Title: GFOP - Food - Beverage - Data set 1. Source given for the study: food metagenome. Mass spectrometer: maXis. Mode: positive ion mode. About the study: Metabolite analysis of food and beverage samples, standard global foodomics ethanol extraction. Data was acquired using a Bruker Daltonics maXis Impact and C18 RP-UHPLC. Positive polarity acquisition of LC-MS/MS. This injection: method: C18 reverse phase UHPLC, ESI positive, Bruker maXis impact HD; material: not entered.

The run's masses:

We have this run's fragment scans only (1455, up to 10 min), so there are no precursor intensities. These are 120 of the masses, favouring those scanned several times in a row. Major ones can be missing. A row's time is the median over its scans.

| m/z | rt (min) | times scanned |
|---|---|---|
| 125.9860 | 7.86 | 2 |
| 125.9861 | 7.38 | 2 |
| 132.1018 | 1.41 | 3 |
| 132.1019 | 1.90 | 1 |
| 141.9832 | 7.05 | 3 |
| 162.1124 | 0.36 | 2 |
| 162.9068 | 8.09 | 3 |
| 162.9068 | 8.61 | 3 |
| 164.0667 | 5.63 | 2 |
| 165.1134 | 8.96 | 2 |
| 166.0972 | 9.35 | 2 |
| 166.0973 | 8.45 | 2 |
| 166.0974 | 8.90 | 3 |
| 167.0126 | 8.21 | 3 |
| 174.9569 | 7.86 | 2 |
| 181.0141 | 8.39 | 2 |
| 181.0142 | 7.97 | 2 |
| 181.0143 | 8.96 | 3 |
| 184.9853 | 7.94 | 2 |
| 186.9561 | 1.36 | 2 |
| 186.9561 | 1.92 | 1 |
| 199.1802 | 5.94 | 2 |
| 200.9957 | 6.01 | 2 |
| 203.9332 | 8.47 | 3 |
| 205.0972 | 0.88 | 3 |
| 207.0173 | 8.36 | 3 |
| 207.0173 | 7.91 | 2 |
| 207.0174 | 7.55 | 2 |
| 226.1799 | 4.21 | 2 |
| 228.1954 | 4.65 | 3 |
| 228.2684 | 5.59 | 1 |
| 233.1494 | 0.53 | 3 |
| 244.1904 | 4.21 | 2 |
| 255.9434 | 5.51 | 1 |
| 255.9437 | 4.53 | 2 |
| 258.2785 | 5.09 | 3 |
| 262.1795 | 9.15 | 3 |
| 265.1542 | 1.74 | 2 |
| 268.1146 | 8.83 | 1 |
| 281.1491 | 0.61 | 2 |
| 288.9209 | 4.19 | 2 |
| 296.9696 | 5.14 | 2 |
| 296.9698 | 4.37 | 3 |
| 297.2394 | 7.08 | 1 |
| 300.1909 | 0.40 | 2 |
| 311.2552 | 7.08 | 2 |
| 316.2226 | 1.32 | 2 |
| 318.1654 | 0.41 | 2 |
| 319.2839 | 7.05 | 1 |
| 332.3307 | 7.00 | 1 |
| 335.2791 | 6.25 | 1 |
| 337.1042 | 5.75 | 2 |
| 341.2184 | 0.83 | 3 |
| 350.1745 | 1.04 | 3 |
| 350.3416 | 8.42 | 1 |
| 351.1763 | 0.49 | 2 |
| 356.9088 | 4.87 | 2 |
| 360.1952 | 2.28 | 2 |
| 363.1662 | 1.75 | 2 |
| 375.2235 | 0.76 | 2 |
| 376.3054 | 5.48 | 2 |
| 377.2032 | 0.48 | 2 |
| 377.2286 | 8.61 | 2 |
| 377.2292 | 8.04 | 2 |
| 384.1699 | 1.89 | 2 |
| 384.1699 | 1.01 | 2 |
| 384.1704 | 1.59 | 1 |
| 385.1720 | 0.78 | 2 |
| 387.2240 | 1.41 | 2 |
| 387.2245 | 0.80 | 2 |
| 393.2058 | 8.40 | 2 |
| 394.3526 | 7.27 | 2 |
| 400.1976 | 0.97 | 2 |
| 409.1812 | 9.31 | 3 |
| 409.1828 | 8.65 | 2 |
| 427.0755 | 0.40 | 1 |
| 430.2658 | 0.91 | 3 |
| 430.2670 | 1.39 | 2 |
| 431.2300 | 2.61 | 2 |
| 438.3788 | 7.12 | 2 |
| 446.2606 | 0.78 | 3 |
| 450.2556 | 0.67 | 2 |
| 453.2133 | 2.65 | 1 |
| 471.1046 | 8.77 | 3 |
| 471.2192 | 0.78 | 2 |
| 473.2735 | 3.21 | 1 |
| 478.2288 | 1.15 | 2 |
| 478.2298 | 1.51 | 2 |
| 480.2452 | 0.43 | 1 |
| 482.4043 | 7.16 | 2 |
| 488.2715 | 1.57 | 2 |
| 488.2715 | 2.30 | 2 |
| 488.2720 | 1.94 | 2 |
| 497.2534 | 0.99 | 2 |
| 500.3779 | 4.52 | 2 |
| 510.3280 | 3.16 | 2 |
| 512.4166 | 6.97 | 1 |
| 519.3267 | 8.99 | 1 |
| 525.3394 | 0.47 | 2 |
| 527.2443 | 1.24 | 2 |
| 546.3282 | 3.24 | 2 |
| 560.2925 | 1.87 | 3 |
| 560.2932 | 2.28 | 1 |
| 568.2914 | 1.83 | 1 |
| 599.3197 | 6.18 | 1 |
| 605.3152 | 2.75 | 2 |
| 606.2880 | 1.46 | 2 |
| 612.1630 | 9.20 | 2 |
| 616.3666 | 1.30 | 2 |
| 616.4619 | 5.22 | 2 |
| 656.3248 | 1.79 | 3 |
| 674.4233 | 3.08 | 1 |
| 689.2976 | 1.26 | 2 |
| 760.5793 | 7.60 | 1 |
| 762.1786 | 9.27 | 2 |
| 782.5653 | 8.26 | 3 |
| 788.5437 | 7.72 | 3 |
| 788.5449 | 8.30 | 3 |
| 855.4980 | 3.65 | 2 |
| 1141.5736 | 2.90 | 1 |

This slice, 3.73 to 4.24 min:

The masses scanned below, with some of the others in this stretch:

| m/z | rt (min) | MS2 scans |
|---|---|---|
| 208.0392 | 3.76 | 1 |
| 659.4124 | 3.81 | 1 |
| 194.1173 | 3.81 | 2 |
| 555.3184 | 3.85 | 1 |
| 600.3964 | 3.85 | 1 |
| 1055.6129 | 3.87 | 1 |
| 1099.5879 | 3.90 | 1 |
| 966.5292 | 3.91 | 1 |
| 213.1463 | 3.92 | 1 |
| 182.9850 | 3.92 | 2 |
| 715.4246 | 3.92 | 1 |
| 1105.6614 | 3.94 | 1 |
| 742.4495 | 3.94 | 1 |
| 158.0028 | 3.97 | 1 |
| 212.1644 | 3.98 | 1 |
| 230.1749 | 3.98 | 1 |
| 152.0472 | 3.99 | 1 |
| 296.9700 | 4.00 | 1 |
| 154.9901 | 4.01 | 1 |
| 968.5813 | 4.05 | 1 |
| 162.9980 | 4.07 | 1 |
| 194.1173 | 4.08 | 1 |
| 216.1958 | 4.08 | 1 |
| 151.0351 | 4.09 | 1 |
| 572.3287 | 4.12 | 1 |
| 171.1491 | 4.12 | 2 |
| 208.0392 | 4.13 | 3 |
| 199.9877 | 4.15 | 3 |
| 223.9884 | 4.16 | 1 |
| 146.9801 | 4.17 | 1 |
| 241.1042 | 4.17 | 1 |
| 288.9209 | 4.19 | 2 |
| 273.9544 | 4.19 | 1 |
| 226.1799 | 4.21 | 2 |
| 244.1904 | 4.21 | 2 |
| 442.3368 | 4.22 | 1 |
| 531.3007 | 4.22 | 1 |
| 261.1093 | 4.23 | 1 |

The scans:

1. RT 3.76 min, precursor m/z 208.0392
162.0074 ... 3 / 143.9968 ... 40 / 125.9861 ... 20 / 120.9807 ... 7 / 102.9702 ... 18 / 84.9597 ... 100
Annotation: Likely calcium adduct ion: CaC7H10N3O2+. Confidence 0.80.

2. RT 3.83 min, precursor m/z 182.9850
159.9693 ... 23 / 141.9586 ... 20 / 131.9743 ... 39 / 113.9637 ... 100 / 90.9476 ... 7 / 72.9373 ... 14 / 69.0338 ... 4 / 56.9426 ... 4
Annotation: Reads as inorganic or metal-containing ion. Confidence 0.80.

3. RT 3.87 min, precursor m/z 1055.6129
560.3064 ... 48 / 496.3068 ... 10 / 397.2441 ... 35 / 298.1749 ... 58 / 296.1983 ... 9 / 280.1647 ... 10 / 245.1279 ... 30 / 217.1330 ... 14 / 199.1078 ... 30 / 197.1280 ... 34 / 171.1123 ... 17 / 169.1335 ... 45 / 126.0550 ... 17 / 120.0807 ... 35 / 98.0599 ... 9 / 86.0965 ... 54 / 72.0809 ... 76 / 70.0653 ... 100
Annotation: Small ions: 169.1335 C9H17N2O+, 126.0550 C6H8NO2+, 120.0807 C8H10N+, 98.0599 C5H8NO+, 86.0965 C5H12N+, 72.0809 C4H10N+, 70.0653 C4H8N+.

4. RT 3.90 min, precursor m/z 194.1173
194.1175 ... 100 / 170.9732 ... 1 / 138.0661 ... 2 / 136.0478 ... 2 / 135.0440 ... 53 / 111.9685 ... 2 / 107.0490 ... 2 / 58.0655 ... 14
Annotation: [M]+ of C11H16NO2; best candidate, uncertain: (4-carboxyphenyl)methyl-trimethylazanium, C[N+](C)(C)Cc1ccc(C(=O)O)cc1. Confidence 0.58.
Peak formulas, by exact mass:
  m/z 58.0655 C3H8N+
  m/z 107.0490 C7H7O+ (loss of C4H9NO)
  m/z 135.0440 C8H7O2+ (loss of C3H9N)
  m/z 194.1175 precursor
Structure candidates for C11H16NO2 [M]+, most likely first:
  (4-carboxyphenyl)methyl-trimethylazanium, C[N+](C)(C)Cc1ccc(C(=O)O)cc1 0.58
  (3-carboxyphenyl)methyl-trimethylazanium, C[N+](C)(C)Cc1cccc(C(=O)O)c1 0.06
  none of these 0.36

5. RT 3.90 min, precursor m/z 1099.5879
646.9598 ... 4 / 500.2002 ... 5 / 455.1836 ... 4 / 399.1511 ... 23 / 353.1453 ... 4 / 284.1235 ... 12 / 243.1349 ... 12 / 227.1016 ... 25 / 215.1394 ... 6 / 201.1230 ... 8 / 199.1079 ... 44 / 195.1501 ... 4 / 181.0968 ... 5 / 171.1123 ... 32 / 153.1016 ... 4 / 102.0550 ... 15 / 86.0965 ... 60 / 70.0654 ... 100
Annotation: Small ions: 102.0550 C4H8NO2+, 86.0965 C5H12N+, 70.0654 C4H8N+.

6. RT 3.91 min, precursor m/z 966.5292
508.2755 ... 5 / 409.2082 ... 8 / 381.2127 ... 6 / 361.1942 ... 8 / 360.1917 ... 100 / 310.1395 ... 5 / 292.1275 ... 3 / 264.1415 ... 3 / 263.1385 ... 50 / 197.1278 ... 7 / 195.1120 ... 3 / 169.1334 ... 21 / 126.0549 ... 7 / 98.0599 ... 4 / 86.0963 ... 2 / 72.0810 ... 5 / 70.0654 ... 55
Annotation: C48H72N9O12+; most likely C48H71N9O12 as [M+H]+. No structure assigned. Confidence 0.75.
Peak formulas, by exact mass:
  m/z 70.0654 C4H8N+
  m/z 72.0810 C4H10N+
  m/z 126.0549 C6H8NO2+
  m/z 169.1334 C9H17N2O+
  m/z 197.1278 C10H17N2O2+
  m/z 263.1385 C14H19N2O3+
  m/z 310.1395 C14H20N3O5+

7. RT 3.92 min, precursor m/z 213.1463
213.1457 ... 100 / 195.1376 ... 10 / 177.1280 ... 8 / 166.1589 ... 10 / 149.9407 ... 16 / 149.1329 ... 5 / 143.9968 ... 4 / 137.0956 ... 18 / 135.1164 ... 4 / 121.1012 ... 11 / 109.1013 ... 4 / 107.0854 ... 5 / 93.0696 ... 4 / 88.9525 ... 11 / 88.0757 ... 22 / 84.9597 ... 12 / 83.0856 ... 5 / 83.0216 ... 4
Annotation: Small ions: 135.1164 C10H15+, 93.0696 C7H9+.

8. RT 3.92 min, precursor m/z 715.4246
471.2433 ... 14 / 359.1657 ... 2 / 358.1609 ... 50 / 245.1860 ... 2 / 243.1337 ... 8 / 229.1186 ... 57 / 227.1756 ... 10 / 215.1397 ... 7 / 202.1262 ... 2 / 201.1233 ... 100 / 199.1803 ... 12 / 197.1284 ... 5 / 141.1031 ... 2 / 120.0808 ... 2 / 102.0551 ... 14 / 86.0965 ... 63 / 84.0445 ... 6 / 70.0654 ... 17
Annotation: Small ions: 102.0551 C4H8NO2+, 86.0965 C5H12N+, 84.0445 C4H6NO+, 70.0654 C4H8N+.

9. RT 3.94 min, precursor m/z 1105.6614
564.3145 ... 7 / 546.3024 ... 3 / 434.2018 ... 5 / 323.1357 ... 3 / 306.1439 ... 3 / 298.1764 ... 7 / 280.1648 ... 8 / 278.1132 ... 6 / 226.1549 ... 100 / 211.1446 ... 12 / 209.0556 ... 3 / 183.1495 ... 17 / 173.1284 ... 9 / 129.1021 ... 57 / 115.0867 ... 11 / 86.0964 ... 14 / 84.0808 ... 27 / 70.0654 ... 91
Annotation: Ion formula probably C52H89N12O14+. Confidence 0.70.
Peak formulas, by exact mass:
  m/z 70.0654 C4H8N+
  m/z 84.0808 C5H10N+
  m/z 86.0964 C5H12N+
  m/z 115.0867 C5H11N2O+
  m/z 129.1021 C6H13N2O+
  m/z 173.1284 C8H17N2O2+
  m/z 183.1495 C10H19N2O+
  m/z 211.1446 C11H19N2O2+
  m/z 226.1549 C11H20N3O2+
  m/z 278.1132 C13H16N3O4+
  m/z 280.1648 C14H22N3O3+

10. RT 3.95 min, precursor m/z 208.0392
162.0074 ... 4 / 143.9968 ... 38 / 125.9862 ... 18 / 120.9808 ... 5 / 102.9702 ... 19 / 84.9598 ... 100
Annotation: Likely calcium adduct ion: CaC7H10N3O2+. Confidence 0.80.

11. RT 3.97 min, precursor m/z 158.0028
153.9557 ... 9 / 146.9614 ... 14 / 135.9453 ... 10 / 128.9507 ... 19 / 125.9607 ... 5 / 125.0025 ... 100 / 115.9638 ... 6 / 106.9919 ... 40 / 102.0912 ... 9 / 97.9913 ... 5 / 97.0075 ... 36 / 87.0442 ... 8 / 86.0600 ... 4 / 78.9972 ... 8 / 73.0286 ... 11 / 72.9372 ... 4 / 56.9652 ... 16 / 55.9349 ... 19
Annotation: Not annotated.

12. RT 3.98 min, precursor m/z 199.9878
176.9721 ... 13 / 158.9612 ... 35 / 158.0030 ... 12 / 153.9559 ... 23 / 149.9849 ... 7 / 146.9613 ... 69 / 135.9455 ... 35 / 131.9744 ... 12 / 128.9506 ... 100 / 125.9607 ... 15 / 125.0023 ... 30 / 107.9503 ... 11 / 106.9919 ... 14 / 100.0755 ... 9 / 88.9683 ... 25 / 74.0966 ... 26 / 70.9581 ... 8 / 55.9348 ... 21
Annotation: Reads as inorganic or metal-containing ion. Confidence 0.80.

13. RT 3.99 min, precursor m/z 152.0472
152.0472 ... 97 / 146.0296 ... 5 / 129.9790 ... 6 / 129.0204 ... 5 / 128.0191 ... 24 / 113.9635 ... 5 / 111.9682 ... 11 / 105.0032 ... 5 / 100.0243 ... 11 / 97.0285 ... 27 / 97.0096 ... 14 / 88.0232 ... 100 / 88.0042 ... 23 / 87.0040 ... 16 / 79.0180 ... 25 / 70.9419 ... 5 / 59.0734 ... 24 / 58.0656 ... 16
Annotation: Small ions: 97.0285 C5H5O2+, 79.0180 C5H3O+, 58.0656 C3H8N+.

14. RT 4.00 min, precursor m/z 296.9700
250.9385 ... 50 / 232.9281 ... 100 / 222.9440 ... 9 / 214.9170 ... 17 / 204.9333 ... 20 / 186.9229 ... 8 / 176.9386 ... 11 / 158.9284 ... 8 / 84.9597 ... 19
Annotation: Reads as inorganic or metal-containing ion. Confidence 0.80.

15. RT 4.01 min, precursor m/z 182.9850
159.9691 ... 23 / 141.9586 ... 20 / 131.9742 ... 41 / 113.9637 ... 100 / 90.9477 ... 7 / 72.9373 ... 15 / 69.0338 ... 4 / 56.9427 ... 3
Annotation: Reads as inorganic or metal-containing ion. Confidence 0.80.

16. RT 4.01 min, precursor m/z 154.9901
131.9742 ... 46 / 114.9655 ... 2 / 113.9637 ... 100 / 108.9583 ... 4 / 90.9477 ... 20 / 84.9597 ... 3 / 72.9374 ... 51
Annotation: Reads as inorganic or metal-containing ion. Confidence 0.80.

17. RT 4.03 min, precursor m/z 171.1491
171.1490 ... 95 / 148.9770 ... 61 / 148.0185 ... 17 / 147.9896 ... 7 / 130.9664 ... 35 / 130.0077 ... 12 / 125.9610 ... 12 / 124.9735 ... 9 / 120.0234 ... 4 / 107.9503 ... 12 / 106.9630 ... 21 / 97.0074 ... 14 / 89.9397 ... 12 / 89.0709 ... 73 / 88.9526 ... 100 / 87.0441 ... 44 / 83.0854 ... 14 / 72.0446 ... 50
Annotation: C9H19N2O+; most likely C9H18N2O as [M+H]+. No structure assigned. Much of the strong signal is not assigned to this ion.

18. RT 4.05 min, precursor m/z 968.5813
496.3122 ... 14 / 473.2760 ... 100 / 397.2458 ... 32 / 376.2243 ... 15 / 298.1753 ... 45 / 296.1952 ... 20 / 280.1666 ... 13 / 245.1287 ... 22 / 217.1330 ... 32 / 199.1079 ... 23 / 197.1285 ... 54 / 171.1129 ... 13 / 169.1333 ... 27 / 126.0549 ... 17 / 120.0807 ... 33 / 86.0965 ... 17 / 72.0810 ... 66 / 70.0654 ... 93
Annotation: [M+H]+ of C49H77N9O11; a weak lead is CC(C)CC(NC(=O)C(Cc1ccccc1)NC(=O)C1CCCN1C(=O)C1CCCN1C(=O)C(NC(=O)C(NC(=O)C(NC(=O)C1CCCN1C(=O)C(N)C(C)O)C(C)C)C(C)C)C(C)C)C(=O)O or something close to it. Confidence 0.51.
Peak formulas, by exact mass:
  m/z 70.0654 C4H8N+
  m/z 72.0810 C4H10N+
  m/z 86.0965 C5H12N+
  m/z 120.0807 C8H10N+
  m/z 126.0549 C6H8NO2+
  m/z 169.1333 C9H17N2O+
  m/z 171.1129 C8H15N2O2+
  m/z 197.1285 C10H17N2O2+
  m/z 199.1079 C9H15N2O3+
  m/z 217.1330 C13H17N2O+
  m/z 245.1287 C14H17N2O2+
  m/z 296.1952 C11H22N9O+
  m/z 298.1753 C14H24N3O4+
Structure candidates for C49H77N9O11 [M+H]+, most likely first:
  CC(C)CC(NC(=O)C(Cc1ccccc1)NC(=O)C1CCCN1C(=O)C1CCCN1C(=O)C(NC(=O)C(NC(=O)C(NC(=O)C1CCCN1C(=O)C(N)C(C)O)C(C)C)C(C)C)C(C)C)C(=O)O 0.29
  none of these 0.71

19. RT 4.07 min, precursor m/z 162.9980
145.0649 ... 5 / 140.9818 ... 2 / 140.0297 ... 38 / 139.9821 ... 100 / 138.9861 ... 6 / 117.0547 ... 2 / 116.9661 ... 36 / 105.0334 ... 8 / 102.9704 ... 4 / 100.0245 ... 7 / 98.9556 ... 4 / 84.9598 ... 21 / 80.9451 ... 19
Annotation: Reads as inorganic or metal-containing ion. Confidence 0.80.

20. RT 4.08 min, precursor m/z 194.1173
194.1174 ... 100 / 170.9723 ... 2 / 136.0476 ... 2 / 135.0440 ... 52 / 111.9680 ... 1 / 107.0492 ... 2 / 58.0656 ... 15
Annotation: [M]+ of C11H16NO2; best candidate, uncertain: (4-carboxyphenyl)methyl-trimethylazanium, C[N+](C)(C)Cc1ccc(C(=O)O)cc1. Confidence 0.58.
Peak formulas, by exact mass:
  m/z 58.0656 C3H8N+
  m/z 135.0440 C8H7O2+ (loss of C3H9N)
  m/z 194.1174 precursor
Structure candidates for C11H16NO2 [M]+, most likely first:
  (4-carboxyphenyl)methyl-trimethylazanium, C[N+](C)(C)Cc1ccc(C(=O)O)cc1 0.58
  (3-carboxyphenyl)methyl-trimethylazanium, C[N+](C)(C)Cc1cccc(C(=O)O)c1 0.06
  none of these 0.36

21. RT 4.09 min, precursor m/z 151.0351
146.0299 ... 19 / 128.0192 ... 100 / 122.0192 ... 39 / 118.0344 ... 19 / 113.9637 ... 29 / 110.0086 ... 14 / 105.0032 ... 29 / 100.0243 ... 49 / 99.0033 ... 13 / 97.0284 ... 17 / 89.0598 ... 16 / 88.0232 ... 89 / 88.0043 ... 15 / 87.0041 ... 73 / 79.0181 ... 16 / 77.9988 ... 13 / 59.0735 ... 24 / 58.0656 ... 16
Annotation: Likely magnesium adduct ion: MgC5H7N2O2+. Confidence 0.64.

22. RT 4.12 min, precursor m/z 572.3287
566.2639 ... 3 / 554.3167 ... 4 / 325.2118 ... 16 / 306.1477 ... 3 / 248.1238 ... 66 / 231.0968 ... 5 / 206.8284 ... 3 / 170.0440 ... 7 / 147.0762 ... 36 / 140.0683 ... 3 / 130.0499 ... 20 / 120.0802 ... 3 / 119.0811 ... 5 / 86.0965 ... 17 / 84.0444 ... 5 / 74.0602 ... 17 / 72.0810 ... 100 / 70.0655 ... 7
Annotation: Small ions: 147.0762 C5H11N2O3+, 130.0499 C5H8NO3+, 86.0965 C5H12N+, 74.0602 C3H8NO+, 72.0810 C4H10N+, 70.0655 C4H8N+. Formula candidates: C26H46N5O9+ 0.35.

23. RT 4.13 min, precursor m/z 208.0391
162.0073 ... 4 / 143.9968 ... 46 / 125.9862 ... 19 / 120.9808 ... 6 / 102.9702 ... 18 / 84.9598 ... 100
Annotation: Likely calcium adduct ion: CaC7H10N3O2+. Confidence 0.80.

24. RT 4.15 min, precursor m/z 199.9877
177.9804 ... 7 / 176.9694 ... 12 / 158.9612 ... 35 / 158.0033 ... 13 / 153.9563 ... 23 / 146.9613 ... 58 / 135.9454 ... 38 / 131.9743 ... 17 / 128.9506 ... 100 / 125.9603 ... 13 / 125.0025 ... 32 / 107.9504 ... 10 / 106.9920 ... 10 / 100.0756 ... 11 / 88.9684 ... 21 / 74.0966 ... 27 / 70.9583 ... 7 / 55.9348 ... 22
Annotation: Reads as inorganic or metal-containing ion. Confidence 0.80.

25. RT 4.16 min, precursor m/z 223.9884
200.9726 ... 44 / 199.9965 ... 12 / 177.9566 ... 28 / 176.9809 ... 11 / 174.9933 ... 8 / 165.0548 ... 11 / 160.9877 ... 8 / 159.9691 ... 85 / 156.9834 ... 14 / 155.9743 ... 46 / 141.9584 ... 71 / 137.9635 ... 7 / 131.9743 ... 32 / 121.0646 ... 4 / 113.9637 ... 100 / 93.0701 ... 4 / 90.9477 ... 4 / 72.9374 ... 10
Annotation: Reads as inorganic or metal-containing ion. Confidence 0.80.

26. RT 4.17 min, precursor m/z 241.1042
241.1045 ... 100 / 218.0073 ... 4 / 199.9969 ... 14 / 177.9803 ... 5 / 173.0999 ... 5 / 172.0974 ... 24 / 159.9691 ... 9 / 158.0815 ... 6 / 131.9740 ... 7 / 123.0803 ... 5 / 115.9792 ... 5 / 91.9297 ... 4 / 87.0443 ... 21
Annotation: Small ions: 172.0974 C8H14NO3+, 87.0443 C4H7O2+.

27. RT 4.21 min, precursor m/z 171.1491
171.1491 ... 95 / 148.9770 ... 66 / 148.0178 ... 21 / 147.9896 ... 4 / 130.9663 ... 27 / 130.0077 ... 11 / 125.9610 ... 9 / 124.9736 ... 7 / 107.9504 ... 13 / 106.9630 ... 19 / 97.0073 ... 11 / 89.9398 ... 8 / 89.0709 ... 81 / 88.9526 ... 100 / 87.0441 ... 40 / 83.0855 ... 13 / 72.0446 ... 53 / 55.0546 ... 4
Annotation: C9H19N2O+; most likely C9H18N2O as [M+H]+. No structure assigned. Much of the strong signal is not assigned to this ion.

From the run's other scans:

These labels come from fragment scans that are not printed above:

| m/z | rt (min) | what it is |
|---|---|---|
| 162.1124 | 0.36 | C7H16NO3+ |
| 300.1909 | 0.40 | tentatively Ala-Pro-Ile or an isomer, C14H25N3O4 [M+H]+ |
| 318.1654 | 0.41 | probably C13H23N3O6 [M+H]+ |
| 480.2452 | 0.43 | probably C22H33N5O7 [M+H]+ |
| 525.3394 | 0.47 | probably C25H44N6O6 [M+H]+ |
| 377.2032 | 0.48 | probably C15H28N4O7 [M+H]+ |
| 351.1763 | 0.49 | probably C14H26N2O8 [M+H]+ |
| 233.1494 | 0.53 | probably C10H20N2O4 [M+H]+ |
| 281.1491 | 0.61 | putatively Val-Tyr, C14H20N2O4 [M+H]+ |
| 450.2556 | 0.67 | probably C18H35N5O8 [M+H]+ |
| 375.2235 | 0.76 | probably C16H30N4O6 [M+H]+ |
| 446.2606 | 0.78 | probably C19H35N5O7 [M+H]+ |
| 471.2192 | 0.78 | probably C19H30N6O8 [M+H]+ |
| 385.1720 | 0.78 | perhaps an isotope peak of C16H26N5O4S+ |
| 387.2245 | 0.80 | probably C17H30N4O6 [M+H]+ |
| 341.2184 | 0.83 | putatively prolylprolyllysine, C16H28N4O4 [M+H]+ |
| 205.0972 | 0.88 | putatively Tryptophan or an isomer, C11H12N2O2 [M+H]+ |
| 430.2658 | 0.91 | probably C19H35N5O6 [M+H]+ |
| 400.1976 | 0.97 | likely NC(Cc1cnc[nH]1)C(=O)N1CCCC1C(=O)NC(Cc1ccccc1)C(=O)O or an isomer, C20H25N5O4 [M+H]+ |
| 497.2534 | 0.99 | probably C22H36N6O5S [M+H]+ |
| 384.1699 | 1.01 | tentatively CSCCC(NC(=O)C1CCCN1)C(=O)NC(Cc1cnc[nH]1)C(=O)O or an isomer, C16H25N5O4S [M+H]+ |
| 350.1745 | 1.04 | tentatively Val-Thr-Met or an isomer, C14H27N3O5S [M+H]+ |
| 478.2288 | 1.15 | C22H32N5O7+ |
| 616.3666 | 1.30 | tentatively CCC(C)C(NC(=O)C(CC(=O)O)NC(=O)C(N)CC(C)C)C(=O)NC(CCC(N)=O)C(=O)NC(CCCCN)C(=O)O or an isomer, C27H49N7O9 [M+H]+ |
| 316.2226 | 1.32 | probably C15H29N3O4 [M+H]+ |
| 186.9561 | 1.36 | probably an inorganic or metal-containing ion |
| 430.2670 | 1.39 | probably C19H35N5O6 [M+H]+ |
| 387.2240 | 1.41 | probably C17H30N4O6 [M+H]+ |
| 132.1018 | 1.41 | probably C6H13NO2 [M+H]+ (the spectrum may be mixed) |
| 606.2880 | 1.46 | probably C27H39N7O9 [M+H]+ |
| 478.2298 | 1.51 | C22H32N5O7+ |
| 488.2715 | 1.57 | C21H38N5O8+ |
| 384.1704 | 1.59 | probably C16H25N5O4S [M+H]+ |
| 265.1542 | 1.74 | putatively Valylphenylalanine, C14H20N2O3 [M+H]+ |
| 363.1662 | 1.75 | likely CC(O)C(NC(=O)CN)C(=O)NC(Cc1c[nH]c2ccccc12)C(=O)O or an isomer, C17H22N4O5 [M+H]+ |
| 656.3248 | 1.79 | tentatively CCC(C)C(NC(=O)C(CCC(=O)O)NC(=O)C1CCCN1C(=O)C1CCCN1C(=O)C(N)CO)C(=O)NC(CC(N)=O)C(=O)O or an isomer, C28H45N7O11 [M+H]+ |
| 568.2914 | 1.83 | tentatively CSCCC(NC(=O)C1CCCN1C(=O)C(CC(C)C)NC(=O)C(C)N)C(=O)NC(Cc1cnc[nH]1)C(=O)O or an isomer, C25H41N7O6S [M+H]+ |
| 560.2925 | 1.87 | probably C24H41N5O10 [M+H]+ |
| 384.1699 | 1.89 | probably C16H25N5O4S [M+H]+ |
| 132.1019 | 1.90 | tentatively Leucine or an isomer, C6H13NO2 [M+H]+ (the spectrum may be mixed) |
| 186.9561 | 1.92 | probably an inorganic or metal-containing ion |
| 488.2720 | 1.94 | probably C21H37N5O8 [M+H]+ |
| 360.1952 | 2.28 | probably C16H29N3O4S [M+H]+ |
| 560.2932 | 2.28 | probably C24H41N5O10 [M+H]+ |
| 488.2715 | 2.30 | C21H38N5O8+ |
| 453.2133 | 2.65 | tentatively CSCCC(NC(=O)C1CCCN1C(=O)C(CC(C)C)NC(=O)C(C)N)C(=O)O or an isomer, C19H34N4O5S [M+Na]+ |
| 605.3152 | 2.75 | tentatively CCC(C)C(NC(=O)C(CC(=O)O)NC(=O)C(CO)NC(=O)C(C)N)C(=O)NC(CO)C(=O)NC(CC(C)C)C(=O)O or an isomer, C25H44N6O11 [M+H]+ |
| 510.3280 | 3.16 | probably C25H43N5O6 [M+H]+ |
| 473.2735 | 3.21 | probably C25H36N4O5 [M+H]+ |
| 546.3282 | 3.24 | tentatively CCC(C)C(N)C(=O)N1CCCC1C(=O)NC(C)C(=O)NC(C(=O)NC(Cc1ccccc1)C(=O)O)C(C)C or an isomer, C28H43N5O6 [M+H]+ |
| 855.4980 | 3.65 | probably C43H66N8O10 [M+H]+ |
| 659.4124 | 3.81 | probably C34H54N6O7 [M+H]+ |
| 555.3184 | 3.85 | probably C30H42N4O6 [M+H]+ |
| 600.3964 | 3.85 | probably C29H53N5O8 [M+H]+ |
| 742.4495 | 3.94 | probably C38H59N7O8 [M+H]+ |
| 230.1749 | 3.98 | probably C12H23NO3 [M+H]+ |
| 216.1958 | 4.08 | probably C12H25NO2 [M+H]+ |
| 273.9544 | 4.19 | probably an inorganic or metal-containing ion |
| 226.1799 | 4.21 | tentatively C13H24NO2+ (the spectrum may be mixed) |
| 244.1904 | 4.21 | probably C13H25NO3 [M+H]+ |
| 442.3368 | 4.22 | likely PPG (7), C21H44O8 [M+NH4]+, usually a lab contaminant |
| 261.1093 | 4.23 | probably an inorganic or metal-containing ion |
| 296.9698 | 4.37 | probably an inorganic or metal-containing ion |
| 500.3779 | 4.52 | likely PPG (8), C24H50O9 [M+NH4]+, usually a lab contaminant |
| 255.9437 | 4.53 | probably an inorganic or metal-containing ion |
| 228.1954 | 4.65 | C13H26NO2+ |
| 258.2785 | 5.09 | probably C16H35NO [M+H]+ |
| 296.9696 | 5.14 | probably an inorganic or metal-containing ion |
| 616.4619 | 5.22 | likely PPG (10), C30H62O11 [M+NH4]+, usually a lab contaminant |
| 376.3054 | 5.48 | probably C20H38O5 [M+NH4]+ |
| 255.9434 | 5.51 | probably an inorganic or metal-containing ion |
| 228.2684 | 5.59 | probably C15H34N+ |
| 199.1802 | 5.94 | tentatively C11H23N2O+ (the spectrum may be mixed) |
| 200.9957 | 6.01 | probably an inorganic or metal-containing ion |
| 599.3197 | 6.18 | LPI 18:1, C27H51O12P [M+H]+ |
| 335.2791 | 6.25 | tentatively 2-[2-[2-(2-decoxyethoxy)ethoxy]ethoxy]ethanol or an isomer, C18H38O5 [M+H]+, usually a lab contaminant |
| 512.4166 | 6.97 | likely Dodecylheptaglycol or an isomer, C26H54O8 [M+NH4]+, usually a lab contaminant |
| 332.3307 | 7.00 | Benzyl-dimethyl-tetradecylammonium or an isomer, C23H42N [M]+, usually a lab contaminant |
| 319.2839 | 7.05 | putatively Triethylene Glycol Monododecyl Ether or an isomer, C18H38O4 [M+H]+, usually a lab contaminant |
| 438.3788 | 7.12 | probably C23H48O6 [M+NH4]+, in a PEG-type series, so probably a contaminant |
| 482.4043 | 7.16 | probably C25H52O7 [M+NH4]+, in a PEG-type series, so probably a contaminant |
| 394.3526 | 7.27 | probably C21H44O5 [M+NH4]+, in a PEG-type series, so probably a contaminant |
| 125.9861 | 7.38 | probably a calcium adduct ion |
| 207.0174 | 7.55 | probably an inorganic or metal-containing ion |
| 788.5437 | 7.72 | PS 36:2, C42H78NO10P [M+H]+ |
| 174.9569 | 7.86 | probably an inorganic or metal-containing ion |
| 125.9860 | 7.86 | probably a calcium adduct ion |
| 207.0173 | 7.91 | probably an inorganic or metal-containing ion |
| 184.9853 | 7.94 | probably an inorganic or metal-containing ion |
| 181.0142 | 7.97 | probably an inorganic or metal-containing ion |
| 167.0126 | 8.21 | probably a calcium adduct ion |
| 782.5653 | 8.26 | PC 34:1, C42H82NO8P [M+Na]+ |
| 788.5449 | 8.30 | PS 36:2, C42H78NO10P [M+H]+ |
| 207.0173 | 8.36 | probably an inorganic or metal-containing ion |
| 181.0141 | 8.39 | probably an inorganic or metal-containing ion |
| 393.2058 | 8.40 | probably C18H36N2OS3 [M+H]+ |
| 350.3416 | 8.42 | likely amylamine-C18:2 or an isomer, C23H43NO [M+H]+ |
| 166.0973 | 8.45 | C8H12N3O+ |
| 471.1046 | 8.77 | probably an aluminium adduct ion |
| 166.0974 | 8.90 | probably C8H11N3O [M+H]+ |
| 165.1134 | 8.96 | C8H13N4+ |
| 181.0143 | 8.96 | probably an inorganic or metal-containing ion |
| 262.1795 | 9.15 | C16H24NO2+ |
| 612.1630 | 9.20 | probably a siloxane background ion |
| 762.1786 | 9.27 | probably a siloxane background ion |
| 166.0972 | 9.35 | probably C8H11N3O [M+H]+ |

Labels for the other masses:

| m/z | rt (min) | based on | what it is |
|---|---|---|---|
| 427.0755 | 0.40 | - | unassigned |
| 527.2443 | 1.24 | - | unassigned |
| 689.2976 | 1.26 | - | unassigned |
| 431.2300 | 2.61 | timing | probably [M+H]+ of the molecule that gives 453.2133 (C19H34N4O5S) |
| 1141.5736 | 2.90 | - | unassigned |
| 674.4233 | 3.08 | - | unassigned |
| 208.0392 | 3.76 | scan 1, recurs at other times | probably a calcium adduct ion (perhaps background, or a peak's tail) |
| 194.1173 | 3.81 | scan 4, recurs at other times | tentatively (4-carboxyphenyl)methyl-trimethylazanium, C11H16NO2 [M]+, usually a lab contaminant (perhaps background, or a peak's tail) |
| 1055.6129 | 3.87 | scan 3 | unassigned |
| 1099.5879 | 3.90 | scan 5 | unassigned |
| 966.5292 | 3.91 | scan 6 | probably C48H71N9O12 [M+H]+ |
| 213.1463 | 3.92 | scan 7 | unassigned |
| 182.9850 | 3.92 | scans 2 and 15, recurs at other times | probably an inorganic or metal-containing ion (perhaps background, or a peak's tail) |
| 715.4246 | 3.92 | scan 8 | unassigned |
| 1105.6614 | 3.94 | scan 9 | tentatively C52H89N12O14+ |
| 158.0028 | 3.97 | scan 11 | unassigned |
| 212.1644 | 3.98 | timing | probably [M+H-H2O]+ of the molecule that gives 230.1749 (C12H23NO3) |
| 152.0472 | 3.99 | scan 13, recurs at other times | unassigned (perhaps background, or a peak's tail) |
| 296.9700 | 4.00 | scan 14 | probably an inorganic or metal-containing ion |
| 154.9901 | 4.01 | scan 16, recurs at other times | probably an inorganic or metal-containing ion (perhaps background, or a peak's tail) |
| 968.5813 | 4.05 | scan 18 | tentatively CC(C)CC(NC(=O)C(Cc1ccccc1)NC(=O)C1CCCN1C(=O)C1CCCN1C(=O)C(NC(=O)C(NC(=O)C(NC(=O)C1CCCN1C(=O)C(N)C(C)O)C(C)C)C(C)C)C(C)C)C(=O)O or an isomer, C49H77N9O11 [M+H]+ |
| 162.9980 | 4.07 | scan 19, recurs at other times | probably an inorganic or metal-containing ion (perhaps background, or a peak's tail) |
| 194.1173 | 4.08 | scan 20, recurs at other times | tentatively (4-carboxyphenyl)methyl-trimethylazanium, C11H16NO2 [M]+, usually a lab contaminant (perhaps background, or a peak's tail) |
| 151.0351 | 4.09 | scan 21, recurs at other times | probably a magnesium adduct ion (perhaps background, or a peak's tail) |
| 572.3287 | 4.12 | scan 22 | unassigned |
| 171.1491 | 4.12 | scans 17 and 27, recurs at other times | probably C9H18N2O [M+H]+ (the spectrum may be mixed) (perhaps background, or a peak's tail) |
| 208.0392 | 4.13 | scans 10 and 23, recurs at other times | probably a calcium adduct ion (perhaps background, or a peak's tail) |
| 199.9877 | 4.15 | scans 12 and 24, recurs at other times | probably an inorganic or metal-containing ion (perhaps background, or a peak's tail) |
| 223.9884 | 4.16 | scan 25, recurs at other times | probably an inorganic or metal-containing ion (perhaps background, or a peak's tail) |
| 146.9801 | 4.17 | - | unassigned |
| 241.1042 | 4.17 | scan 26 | unassigned |
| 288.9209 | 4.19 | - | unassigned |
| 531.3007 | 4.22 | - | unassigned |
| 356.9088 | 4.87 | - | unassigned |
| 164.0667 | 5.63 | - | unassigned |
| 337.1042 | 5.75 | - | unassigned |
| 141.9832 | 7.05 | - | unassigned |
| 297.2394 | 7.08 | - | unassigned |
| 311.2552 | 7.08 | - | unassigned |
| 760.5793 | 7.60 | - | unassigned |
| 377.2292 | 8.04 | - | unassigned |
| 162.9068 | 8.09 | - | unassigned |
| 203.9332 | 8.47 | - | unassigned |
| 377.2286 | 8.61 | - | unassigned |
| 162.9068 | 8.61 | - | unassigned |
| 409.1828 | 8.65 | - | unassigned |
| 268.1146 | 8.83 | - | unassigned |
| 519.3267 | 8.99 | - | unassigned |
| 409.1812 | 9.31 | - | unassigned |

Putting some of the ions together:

- At 2.65 min, 2 masses probably come from one molecule, tentatively CSCCC(NC(=O)C1CCCN1C(=O)C(CC(C)C)NC(=O)C(C)N)C(=O)O or an isomer (C19H34N4O5S): 453.2133 [M+Na]+ and 431.2300 [M+H]+.
- At 3.98 min, 2 masses probably come from one molecule, C12H23NO3: 230.1749 [M+H]+ and 212.1644 [M+H-H2O]+.